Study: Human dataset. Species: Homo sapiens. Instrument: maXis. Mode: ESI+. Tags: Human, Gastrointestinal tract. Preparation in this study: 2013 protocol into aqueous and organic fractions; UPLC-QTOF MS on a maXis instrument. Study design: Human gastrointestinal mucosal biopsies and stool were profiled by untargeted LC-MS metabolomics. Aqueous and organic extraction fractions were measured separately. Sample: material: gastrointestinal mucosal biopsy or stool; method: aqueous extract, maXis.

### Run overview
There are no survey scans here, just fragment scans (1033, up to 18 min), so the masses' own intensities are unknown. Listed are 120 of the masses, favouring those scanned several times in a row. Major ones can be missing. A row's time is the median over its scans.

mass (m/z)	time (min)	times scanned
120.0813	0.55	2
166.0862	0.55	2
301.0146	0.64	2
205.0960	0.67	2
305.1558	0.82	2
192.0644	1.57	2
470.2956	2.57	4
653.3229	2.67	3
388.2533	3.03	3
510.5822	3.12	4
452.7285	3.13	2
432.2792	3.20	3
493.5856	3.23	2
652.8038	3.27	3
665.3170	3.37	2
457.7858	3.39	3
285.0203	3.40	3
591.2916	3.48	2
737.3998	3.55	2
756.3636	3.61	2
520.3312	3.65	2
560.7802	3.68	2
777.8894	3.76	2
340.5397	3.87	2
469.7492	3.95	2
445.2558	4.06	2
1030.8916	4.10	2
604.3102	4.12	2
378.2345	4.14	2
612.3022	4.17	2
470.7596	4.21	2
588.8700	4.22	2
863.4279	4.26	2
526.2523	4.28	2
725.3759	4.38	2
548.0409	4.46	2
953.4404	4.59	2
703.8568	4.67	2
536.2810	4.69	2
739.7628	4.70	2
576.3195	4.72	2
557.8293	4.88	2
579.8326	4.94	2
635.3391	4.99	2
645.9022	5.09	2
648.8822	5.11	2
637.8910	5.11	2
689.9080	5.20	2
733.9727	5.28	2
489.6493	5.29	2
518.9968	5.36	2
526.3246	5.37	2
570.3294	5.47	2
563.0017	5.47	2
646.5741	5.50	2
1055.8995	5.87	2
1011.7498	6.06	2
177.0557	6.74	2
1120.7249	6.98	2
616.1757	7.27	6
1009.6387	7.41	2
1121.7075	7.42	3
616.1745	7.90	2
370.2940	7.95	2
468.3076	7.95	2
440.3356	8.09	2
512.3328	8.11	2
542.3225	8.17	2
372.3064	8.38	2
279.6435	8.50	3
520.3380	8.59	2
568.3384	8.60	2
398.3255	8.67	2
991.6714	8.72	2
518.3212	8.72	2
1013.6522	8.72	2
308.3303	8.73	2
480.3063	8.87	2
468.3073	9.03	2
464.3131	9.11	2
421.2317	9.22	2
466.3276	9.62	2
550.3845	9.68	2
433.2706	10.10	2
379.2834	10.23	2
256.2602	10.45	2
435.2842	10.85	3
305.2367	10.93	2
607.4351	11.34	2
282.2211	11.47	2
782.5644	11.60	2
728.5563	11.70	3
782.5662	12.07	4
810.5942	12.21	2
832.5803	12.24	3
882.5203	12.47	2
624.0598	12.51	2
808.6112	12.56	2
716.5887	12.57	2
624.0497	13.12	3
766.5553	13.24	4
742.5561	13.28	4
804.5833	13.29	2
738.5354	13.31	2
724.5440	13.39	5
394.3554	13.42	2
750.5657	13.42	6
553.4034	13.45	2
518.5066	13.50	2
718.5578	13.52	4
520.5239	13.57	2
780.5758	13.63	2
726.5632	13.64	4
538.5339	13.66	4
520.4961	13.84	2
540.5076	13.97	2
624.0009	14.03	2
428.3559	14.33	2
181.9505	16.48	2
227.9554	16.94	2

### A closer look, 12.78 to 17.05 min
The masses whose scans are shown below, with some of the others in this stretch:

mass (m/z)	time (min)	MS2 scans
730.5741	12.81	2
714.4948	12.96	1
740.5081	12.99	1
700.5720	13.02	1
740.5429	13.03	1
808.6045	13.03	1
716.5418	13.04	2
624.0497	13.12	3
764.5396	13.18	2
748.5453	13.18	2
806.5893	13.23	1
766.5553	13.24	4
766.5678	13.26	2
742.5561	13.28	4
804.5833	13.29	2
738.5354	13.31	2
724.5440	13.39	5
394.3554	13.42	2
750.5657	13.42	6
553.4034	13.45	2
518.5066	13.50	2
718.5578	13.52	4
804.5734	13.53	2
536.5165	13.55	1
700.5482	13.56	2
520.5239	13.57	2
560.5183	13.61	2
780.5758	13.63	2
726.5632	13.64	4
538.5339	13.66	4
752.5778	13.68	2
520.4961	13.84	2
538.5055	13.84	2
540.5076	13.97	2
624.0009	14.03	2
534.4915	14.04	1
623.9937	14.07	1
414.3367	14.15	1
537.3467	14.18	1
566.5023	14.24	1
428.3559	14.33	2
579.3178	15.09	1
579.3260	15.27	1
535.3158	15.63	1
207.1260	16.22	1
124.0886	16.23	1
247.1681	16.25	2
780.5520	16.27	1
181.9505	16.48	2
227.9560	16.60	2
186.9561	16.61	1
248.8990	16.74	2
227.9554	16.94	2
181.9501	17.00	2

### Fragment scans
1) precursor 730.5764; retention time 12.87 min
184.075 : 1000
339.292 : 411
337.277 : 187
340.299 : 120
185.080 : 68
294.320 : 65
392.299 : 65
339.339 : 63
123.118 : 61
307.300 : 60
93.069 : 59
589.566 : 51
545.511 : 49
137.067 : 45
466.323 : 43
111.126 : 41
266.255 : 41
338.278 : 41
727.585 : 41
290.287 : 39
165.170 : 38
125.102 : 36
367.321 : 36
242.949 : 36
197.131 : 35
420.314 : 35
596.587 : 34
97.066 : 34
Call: Composition C41H81NO7P+; not identified further. Likely class: Glycerophospholipids. This scan alone may not settle the call.
Annotated peaks: 93.069 C7H9+; 123.118 C9H15+; 184.075 C12H10NO+; 307.300 C21H39O+; 340.299 C24H38N+; 589.566 C36H78O3P+

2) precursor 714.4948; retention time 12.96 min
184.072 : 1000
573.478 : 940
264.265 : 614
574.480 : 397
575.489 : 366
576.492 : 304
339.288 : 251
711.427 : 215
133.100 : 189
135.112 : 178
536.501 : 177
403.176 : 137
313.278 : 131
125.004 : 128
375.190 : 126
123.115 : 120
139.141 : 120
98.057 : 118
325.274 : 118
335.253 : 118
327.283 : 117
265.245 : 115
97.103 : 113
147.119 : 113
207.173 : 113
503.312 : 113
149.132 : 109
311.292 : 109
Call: Losses from the precursor: C2H8NO4P to 573.478. Small ions: 149.132 C11H17+. No confident formula. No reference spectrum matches.

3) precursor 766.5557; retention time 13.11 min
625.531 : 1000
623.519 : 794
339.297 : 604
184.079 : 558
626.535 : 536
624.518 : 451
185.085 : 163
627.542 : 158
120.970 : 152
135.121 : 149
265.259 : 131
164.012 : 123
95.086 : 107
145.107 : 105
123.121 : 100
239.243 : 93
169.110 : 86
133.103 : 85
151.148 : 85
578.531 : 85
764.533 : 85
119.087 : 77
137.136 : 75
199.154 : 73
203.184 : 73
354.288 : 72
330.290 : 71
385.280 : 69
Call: Small ions: 151.148 C11H19+, 95.086 C7H11+. No confident formula. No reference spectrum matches.

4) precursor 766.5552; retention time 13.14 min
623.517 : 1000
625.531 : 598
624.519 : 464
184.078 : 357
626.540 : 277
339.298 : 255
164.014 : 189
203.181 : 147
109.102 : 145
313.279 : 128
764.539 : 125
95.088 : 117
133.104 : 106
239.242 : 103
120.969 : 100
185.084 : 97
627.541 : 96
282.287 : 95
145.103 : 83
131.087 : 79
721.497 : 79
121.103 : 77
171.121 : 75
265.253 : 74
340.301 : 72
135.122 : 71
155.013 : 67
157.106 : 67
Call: Ion formula probably C40H81NO10P+. This scan alone may not settle the call.
Annotated peaks: 120.969 C2H2O4P+; 265.253 C18H33O+; 625.531 C38H74O4P+; 721.497 C38H74O10P+ loss of C2H7N

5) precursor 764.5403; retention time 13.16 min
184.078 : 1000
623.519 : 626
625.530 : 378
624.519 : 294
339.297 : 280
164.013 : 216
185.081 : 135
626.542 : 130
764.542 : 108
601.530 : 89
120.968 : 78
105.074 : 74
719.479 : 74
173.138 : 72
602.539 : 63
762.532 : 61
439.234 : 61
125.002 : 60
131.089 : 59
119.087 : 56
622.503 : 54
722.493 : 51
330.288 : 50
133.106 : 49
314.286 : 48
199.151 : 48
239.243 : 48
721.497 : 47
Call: Ion formula probably C40H79NO10P+.
Annotated peaks: 120.968 C2H2O4P+; 601.530 C36H74O4P+; 622.503 C37H68NO6+; 623.519 C38H71O6+; 625.530 C38H74O4P+; 719.479 C38H72O10P+ loss of C2H7N; 721.497 C38H74O10P+ loss of C2H5N; 722.493 C37H73NO10P+ loss of C3H6; 764.542 precursor

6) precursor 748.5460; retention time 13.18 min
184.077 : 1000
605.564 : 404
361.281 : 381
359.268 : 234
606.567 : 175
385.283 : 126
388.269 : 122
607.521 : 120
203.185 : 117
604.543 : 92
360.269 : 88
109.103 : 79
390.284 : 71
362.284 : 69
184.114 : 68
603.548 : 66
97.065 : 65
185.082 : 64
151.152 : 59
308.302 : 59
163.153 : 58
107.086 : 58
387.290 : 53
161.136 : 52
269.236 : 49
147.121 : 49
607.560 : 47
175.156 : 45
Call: Ion formula probably C40H79NO9P+. This scan alone may not settle the call.

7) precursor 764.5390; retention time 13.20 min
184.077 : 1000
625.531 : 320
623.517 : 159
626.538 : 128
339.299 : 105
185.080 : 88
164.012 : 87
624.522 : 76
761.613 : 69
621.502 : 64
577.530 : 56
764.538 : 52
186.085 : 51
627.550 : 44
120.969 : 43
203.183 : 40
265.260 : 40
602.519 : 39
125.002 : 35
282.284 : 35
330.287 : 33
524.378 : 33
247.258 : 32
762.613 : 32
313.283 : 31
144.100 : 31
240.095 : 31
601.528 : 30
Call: Ion formula probably C40H79NO10P+.

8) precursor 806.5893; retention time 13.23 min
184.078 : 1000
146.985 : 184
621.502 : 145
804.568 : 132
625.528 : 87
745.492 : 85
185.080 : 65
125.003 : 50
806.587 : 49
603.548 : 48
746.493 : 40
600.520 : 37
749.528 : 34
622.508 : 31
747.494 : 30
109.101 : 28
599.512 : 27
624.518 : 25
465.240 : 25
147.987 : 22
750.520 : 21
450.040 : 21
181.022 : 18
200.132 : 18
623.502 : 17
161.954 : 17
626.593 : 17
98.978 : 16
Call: Ion formula probably C43H85NO10P+. This scan alone may not settle the call. Some main peaks are unassigned, so the spectrum may be mixed.

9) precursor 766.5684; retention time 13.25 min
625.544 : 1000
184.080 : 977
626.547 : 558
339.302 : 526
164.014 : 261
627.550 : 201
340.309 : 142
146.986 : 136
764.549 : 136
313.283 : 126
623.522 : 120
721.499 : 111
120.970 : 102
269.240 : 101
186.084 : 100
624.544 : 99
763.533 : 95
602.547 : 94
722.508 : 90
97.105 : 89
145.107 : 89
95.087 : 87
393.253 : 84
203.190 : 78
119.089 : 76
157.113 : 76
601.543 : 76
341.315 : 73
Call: Small ions: 145.107 C5H13N4O+. No confident formula. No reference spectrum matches.

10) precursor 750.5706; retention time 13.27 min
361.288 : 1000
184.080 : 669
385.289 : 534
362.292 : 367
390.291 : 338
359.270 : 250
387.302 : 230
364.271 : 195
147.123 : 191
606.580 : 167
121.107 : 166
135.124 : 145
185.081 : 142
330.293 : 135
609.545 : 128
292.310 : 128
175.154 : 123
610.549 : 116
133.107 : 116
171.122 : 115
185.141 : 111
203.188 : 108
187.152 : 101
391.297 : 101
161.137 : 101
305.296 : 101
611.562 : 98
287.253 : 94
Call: Small ions: 147.123 C5H15N4O+. No confident formula. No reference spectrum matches.

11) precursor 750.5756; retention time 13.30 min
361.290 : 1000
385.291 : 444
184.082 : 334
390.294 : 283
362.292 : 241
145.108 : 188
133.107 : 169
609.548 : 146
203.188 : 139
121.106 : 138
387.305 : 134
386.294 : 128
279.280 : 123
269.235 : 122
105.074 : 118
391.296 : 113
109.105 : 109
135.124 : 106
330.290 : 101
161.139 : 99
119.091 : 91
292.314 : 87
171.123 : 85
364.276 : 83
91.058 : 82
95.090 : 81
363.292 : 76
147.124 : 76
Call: Small ions: 161.139 C6H17N4O+, 147.124 C5H15N4O+. No confident formula. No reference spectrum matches.

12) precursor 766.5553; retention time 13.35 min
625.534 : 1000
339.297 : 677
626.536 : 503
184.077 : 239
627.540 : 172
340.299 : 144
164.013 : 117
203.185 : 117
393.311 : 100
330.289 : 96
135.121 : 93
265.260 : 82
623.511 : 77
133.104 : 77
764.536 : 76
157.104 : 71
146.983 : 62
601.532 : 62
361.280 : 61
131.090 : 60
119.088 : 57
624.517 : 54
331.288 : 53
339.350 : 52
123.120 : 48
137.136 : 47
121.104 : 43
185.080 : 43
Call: Ion formula probably C40H81NO10P+. This scan alone may not settle the call.
Annotated peaks: 146.983 C4H4O4P+; 601.532 C36H74O4P+; 624.517 C37H70NO6+; 626.536 C37H72NO6+

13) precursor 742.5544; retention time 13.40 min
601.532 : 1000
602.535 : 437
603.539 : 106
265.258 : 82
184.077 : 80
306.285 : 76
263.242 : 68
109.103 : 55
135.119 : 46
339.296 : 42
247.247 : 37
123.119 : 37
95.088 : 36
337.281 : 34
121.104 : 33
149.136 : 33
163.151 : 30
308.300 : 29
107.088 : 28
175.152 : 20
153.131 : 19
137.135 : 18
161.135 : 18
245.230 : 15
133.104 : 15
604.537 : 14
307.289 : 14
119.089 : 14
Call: Ion formula probably C49H76NO2S+. This scan alone may not settle the call.
Annotated peaks: 184.077 C9H14NOS+

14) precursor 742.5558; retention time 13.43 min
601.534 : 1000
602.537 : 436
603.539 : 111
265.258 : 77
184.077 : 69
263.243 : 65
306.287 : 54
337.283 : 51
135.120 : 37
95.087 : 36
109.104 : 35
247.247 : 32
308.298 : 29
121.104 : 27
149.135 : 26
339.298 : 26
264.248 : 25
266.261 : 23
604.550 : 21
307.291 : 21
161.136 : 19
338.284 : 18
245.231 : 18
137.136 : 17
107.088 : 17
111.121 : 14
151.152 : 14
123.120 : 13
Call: Ion formula probably C49H76NO2S+. This scan alone may not settle the call.
Annotated peaks: 184.077 C9H14NOS+

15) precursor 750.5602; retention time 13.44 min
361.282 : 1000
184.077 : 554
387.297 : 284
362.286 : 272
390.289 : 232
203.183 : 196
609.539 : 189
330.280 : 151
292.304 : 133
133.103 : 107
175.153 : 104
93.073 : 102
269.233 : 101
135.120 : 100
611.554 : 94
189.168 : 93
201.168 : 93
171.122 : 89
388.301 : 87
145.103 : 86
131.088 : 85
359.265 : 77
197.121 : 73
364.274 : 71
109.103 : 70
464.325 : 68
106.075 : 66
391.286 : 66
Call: Losses from the precursor: C2H8NO4P to 609.539. No confident formula. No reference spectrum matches.

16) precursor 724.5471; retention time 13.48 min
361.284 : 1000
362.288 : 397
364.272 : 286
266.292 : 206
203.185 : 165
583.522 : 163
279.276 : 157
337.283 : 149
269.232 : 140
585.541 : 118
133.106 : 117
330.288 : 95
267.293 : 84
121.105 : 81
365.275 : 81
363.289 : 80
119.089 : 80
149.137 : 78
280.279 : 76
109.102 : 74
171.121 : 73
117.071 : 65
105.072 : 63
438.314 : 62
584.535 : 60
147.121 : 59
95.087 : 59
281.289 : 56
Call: Small ions: 109.102 C8H13+. No confident formula. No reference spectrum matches.

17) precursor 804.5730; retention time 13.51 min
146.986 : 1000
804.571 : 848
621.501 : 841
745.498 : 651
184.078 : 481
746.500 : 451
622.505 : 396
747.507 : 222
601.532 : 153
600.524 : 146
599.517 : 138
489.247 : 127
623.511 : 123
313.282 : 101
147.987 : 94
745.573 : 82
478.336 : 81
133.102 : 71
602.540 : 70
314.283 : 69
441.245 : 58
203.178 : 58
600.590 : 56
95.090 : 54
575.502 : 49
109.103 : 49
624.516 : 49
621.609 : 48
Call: Losses from the precursor: C3H9N to 745.498. Small ions: 133.102 C10H13+. No confident formula. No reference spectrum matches.

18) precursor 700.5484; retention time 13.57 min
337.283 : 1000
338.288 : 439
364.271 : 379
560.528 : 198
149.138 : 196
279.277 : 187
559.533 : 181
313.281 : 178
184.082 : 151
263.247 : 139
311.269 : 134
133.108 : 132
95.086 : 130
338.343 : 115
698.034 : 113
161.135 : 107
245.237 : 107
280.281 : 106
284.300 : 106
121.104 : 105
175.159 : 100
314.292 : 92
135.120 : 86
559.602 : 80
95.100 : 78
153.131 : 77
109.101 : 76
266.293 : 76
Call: Losses from the precursor: C2H8NO4P to 559.533. Small ions: 149.138 C5H17N4O+, 109.101 C8H13+, 95.086 C7H11+. No confident formula. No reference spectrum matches.

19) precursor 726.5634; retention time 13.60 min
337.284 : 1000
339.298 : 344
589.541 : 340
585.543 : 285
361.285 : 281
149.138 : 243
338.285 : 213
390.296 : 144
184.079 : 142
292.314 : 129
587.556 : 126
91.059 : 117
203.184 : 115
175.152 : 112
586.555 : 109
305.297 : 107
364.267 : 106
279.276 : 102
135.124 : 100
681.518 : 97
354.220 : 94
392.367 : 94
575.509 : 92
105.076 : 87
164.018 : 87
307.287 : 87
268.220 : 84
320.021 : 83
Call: Losses from the precursor: C2H8NO4P to 585.543. Small ions: 149.138 C5H17N4O+. No confident formula. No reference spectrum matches.

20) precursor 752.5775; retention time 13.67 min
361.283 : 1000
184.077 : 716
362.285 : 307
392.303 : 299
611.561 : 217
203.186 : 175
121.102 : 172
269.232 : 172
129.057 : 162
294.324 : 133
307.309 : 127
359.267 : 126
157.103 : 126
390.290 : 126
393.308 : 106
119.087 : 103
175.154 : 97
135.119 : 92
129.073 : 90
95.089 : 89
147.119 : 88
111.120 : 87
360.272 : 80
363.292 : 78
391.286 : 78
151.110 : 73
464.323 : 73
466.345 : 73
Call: Losses from the precursor: C2H8NO4P to 611.561. No confident formula. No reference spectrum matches.

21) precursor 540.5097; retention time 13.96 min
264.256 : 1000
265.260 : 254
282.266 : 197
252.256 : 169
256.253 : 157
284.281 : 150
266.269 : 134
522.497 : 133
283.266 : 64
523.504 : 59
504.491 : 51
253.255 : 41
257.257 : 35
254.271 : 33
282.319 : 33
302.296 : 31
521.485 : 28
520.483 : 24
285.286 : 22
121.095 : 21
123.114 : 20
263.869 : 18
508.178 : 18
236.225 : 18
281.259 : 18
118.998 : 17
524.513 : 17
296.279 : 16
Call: Losses from the precursor: H2O to 522.497. Ranked ion formulas (unconfirmed): C32H66N3O3+, score 0.08. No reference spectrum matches.

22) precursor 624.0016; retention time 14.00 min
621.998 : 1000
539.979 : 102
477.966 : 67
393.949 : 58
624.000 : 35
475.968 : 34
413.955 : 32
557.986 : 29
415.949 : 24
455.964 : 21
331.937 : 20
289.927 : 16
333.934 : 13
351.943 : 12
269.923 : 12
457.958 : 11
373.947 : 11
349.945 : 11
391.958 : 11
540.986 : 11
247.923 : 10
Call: Likely inorganic or metal-containing ion.

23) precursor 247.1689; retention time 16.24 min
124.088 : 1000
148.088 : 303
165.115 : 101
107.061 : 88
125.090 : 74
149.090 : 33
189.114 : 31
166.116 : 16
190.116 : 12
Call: Ion formula probably C16H23O2+.

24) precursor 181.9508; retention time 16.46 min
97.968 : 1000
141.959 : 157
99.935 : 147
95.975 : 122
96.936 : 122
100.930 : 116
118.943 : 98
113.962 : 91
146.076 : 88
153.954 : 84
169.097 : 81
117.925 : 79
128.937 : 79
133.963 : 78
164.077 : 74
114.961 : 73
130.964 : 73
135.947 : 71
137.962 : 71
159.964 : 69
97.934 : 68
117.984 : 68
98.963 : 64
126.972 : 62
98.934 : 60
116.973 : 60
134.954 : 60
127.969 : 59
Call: Likely inorganic or metal-containing ion. This scan alone may not settle the call.

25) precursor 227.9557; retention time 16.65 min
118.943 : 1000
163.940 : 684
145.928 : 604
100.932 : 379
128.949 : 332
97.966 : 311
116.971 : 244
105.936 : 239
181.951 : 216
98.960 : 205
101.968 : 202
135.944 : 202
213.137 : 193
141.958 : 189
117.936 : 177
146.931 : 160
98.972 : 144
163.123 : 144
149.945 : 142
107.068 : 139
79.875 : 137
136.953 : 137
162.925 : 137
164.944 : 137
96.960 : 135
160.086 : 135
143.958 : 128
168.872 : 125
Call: Losses from the precursor: CH2O2 to 181.951, CH2O2 + H2O to 163.940. No confident formula. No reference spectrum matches.

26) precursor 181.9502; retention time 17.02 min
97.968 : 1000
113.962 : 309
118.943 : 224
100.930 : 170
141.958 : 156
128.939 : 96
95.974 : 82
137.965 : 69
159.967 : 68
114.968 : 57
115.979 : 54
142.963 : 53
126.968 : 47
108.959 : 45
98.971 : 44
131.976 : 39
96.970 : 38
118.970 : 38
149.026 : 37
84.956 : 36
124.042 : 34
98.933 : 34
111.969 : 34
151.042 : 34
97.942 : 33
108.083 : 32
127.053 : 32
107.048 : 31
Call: Likely inorganic or metal-containing ion.

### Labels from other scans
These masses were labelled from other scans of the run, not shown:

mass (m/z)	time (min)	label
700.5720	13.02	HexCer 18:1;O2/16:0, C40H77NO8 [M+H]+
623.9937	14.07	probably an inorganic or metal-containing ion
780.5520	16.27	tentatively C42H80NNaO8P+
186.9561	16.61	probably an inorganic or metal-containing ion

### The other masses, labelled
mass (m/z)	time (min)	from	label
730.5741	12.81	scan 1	probably C41H81NO7P+
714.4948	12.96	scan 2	no label
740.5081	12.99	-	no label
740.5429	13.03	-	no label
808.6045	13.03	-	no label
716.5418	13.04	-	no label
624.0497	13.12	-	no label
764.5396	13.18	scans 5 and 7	tentatively C40H79NO10P+
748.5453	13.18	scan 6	tentatively C40H79NO9P+
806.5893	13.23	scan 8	tentatively C43H85NO10P+ (the spectrum may be mixed)
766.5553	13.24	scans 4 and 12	tentatively C40H81NO10P+
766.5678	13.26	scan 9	no label
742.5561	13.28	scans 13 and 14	tentatively C49H76NO2S+
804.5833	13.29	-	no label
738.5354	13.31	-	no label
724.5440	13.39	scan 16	no label
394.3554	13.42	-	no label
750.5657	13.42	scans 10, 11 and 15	no label
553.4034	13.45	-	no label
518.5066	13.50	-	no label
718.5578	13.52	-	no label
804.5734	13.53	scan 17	no label
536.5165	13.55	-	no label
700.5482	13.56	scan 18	no label
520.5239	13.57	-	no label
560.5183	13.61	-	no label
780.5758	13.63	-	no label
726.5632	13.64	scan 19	no label
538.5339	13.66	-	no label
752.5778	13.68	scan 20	no label
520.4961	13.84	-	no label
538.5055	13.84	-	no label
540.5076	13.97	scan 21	no label
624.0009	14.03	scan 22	probably an inorganic or metal-containing ion
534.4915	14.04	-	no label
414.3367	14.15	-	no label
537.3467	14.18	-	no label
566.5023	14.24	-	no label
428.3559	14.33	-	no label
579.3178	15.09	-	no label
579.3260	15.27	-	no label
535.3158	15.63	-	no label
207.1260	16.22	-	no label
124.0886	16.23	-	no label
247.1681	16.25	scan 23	tentatively C16H23O2+
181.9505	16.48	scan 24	probably an inorganic or metal-containing ion
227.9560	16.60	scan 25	no label
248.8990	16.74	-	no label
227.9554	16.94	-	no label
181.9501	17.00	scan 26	probably an inorganic or metal-containing ion